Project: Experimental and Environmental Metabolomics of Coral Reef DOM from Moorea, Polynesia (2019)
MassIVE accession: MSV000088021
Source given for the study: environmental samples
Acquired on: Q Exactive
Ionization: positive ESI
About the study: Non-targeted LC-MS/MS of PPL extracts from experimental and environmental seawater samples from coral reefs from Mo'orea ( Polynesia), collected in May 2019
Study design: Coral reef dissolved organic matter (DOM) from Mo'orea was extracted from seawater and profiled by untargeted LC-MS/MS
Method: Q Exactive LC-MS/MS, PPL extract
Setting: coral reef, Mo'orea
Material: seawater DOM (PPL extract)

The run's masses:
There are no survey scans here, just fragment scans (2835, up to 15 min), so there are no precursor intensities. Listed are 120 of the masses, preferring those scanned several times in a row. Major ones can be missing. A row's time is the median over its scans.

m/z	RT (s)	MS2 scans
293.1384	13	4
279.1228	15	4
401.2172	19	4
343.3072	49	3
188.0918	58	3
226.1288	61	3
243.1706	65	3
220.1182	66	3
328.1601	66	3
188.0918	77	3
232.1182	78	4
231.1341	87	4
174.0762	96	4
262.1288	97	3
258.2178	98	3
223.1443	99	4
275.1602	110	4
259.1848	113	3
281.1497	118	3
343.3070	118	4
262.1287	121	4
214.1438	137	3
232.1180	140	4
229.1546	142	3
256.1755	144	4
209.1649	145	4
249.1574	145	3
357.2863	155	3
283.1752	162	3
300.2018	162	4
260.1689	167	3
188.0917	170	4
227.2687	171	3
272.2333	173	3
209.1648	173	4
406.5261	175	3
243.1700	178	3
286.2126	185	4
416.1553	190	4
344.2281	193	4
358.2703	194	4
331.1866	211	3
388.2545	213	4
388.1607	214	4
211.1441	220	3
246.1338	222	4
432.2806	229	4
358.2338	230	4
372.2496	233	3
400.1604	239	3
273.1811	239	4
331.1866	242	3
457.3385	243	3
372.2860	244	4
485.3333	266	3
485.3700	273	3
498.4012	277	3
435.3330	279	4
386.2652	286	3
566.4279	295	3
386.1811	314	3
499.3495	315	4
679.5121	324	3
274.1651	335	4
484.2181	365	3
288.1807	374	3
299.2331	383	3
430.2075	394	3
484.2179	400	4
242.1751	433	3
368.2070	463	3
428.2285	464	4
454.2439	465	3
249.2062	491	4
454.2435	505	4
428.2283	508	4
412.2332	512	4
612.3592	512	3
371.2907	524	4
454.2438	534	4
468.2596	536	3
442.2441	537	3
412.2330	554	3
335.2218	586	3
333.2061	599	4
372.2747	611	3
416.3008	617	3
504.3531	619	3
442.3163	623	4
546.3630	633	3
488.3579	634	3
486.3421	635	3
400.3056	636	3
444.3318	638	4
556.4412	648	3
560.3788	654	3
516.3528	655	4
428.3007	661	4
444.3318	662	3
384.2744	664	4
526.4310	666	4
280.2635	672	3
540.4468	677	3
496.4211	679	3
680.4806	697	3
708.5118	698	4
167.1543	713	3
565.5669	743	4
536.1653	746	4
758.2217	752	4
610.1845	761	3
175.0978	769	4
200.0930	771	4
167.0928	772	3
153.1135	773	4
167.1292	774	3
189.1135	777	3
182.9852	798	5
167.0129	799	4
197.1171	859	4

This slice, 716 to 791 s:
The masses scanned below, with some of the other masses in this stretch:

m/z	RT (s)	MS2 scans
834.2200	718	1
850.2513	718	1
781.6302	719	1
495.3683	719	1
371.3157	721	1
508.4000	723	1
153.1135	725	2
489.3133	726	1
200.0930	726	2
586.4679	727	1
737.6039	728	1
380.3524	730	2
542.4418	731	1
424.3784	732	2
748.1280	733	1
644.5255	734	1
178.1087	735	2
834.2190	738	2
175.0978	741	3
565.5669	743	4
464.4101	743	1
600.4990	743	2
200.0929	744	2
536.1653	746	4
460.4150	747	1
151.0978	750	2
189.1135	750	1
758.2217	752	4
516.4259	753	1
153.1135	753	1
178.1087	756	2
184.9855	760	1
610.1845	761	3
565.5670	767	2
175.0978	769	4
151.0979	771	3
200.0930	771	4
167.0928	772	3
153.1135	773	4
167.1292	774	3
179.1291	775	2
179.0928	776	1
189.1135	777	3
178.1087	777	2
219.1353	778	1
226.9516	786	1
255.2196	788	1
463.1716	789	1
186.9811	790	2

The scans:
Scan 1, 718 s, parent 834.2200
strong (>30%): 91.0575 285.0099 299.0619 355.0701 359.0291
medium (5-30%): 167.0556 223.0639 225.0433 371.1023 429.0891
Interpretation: Likely siloxane background ion.

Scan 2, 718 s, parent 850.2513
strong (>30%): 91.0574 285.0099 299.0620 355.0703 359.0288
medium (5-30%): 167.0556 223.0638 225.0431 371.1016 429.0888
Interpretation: Likely siloxane background ion.

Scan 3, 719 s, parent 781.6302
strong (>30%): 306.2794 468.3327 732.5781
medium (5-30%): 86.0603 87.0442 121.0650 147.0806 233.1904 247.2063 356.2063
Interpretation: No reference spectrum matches. No confident formula. By mass alone: 121.0650 C8H9O+, 87.0442 C4H7O2+, 86.0603 C4H8NO+.

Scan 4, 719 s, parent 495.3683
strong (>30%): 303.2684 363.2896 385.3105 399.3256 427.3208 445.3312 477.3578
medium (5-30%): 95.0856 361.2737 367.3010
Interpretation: Ion formula C29H51O6+; adduct and structure open.
Peak formulas, by exact mass: 95.0856: C7H11+ | 303.2684: C21H35O+ (C8H16O5 lost) | 361.2737: C23H37O3+ (C6H14O3 lost) | 363.2896: C23H39O3+ (C6H12O3 lost) | 367.3010: C26H39O+ | 385.3105: C26H41O2+ | 399.3256: C27H43O2+ | 427.3208: C28H43O3+ | 445.3312: C28H45O4+ | 477.3578: C29H49O5+ (H2O lost)

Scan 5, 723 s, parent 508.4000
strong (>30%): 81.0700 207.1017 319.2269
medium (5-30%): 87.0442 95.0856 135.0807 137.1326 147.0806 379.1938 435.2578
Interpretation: Ion C30H54NO5+, likely [M+NH4]+ of C30H50O5; structure open.
Peak formulas, by exact mass: 81.0700: C6H9+ | 87.0442: C4H7O2+ | 95.0856: C7H11+ | 135.0807: C9H11O+ | 137.1326: C10H17+ | 147.0806: C10H11O+ | 207.1017: C12H15O3+ | 319.2269: C20H31O3+ (C10H23NO2 lost)

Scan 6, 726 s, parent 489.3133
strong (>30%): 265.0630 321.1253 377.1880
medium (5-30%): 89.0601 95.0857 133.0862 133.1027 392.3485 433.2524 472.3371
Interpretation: Ion C29H46O4P+, likely [M+H]+ of C29H45O4P; structure open. Class: Organic phosphoric acids and derivatives.
Peak formulas, by exact mass: 95.0857: C7H11+ | 265.0630: C13H14O4P+ | 321.1253: C17H22O4P+ (C12H24 lost) | 377.1880: C21H30O4P+ (C8H16 lost)

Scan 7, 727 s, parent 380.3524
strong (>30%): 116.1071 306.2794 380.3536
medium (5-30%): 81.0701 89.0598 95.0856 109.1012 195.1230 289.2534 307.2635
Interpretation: Ion formula probably C24H46NO2+.
Peak formulas, by exact mass: 81.0701: C6H9+ | 95.0856: C7H11+ | 109.1012: C8H13+ | 116.1071: C6H14NO+ | 306.2794: C20H36NO+ (C4H10O lost) | 307.2635: C20H35O2+ (C4H11N lost) | 380.3536: precursor

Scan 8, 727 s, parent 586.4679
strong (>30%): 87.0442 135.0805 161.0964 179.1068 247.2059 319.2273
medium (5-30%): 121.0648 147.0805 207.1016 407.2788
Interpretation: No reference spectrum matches. Tentative formulas, best first: C33H64NO7+, score 0.84. If C33H64NO7+: peaks explained: 319.2273 C20H31O3+, 247.2059 C17H27O+, 207.1016 C12H15O3+, 179.1068 C11H15O2+, 161.0964 C11H13O+, 147.0805 C10H11O+, 135.0805 C9H11O+, 121.0648 C8H9O+, 87.0442 C4H7O2+.

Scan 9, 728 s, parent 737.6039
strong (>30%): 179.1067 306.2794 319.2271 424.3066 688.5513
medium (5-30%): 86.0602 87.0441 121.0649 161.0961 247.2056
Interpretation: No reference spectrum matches. Tentative formulas, best first: C43H81N2O7+, score 0.73. If C43H81N2O7+: assigned product ions: 688.5513 C42H74NO6+, 424.3066 C24H42NO5+, 319.2271 C20H31O3+, 306.2794 C20H36NO+, 247.2056 C17H27O+, 179.1067 C11H15O2+, 161.0961 C11H13O+, 121.0649 C8H9O+, 87.0441 C4H7O2+, 86.0602 C4H8NO+.

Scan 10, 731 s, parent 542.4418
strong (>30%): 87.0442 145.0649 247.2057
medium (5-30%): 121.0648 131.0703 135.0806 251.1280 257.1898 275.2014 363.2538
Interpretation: Ion formula probably C31H60NO6+.
Peak formulas, by exact mass: 87.0442: C4H7O2+ | 121.0648: C8H9O+ | 131.0703: C6H11O3+ | 135.0806: C9H11O+ | 145.0649: C10H9O+ | 247.2057: C17H27O+ | 251.1280: C14H19O4+ | 257.1898: C18H25O+ | 275.2014: C18H27O2+

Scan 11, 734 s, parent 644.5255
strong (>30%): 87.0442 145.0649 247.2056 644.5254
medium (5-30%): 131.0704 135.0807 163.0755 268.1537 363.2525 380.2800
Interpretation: Ion formula probably C40H70NO5+.
Peak formulas, by exact mass: 87.0442: C4H7O2+ | 131.0704: C6H11O3+ | 135.0807: C9H11O+ | 145.0649: C10H9O+ | 163.0755: C10H11O2+ | 247.2056: C17H27O+ | 268.1537: C14H22NO4+ | 363.2525: C22H35O4+ | 380.2800: C22H38NO4+ | 644.5254: precursor

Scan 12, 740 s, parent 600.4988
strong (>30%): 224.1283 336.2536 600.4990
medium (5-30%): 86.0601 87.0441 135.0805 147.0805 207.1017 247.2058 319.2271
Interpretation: Ion formula C38H66NO4+; adduct and structure open.
Peak formulas, by exact mass: 86.0601: C4H8NO+ | 87.0441: C4H7O2+ | 135.0805: C9H11O+ | 147.0805: C10H11O+ | 207.1017: C12H15O3+ | 224.1283: C12H18NO3+ | 247.2058: C17H27O+ | 319.2271: C20H31O3+ | 336.2536: C20H34NO3+ | 600.4990: precursor

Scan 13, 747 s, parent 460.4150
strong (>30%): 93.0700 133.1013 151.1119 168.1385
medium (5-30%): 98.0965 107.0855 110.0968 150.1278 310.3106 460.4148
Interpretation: Ion formula C30H54NO2+; adduct and structure open.
Peak formulas, by exact mass: 93.0700: C7H9+ | 98.0965: C6H12N+ | 107.0855: C8H11+ | 110.0968: C7H12N+ | 133.1013: C10H13+ | 150.1278: C10H16N+ | 151.1119: C10H15O+ | 168.1385: C10H18NO+ | 310.3106: C20H40NO+ (C10H14O lost) | 460.4148: precursor

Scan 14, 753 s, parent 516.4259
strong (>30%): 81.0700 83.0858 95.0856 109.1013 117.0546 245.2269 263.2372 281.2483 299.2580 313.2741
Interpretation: Ion C29H58NO6+, likely [M+NH4]+ of C29H54O6; structure open.
Peak formulas, by exact mass: 81.0700: C6H9+ | 83.0858: C6H11+ | 95.0856: C7H11+ | 109.1013: C8H13+ | 117.0546: C5H9O3+ | 245.2269: C18H29+ | 263.2372: C18H31O+ | 281.2483: C18H33O2+ | 299.2580: C18H35O3+ | 313.2741: C19H37O3+

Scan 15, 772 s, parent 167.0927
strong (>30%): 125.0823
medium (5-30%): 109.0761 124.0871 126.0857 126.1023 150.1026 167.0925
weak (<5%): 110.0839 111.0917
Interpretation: Ion C7H11N4O+, likely [M+H]+ of C7H10N4O; structure open. Class: Organonitrogen compounds.
Peak formulas, by exact mass: 109.0761: C6H9N2+ (CH2N2O lost) | 111.0917: C6H11N2+ (CN2O lost) | 124.0871: C6H10N3+ (HNCO lost) | 125.0823: C5H9N4+ (C2H2O lost) | 167.0925: precursor
Candidates for C7H10N4O [M+H]+, with the chance of each: CC(=O)Nc1nc(C)nc(C)n1 (in silico): 0.09 | CC(=O)Nc1nnc(C)c(C)n1 (in silico): 0.05 | N-(4-amino-2-methylpyrimidin-5-yl)acetamide, CC(=O)Nc1cnc(C)nc1N: 0.04 | other: 0.82

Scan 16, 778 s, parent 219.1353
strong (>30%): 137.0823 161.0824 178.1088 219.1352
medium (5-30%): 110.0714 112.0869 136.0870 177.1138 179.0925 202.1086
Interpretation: Ion formula C10H15N6+; adduct and structure open.
Peak formulas, by exact mass: 110.0714: C5H8N3+ (C5H7N3 lost) | 112.0869: C5H10N3+ (C5H5N3 lost) | 136.0870: C7H10N3+ (C3H5N3 lost) | 137.0823: C6H9N4+ (C4H6N2 lost) | 161.0824: C8H9N4+ (C2H6N2 lost) | 178.1088: C8H12N5+ (C2H3N lost) | 202.1086: C10H12N5+ (NH3 lost) | 219.1352: precursor

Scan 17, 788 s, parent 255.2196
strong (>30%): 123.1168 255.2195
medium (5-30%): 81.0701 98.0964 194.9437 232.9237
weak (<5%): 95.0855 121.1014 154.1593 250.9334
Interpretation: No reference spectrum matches. No confident formula. By mass alone: 154.1593 C10H20N+, 98.0964 C6H12N+.

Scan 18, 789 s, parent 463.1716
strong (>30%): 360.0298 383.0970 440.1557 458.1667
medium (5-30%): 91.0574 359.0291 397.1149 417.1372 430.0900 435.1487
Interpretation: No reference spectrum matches. No confident formula.

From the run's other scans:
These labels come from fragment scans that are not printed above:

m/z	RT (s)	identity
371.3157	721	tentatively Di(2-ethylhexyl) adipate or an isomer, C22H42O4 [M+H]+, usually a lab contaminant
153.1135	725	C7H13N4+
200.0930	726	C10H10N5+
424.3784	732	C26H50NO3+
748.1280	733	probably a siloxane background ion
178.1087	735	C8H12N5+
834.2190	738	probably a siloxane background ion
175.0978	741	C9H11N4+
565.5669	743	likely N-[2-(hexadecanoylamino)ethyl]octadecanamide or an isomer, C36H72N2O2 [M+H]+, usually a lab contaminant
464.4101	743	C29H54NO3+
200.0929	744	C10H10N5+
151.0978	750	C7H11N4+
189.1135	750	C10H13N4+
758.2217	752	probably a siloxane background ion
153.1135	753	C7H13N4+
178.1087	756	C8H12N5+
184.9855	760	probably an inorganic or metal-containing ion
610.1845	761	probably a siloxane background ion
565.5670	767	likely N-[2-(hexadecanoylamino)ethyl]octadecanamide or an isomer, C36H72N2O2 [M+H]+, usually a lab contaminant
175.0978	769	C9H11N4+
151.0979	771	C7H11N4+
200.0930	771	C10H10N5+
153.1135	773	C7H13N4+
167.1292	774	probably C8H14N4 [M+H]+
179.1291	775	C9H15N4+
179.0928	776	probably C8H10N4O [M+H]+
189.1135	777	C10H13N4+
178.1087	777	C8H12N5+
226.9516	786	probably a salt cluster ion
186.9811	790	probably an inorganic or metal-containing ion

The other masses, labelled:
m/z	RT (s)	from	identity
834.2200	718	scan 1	probably a siloxane background ion
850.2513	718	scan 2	probably a siloxane background ion
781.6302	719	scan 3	unassigned
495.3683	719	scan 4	C29H51O6+
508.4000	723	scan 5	probably C30H50O5 [M+NH4]+
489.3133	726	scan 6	probably C29H45O4P [M+H]+
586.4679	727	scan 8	unassigned
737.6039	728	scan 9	unassigned
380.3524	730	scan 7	tentatively C24H46NO2+
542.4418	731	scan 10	tentatively C31H60NO6+
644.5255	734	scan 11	tentatively C40H70NO5+
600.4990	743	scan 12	C38H66NO4+
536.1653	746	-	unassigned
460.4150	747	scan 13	C30H54NO2+
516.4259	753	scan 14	probably C29H54O6 [M+NH4]+
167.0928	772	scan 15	probably C7H10N4O [M+H]+
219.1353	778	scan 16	C10H15N6+
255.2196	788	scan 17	unassigned
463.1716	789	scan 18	unassigned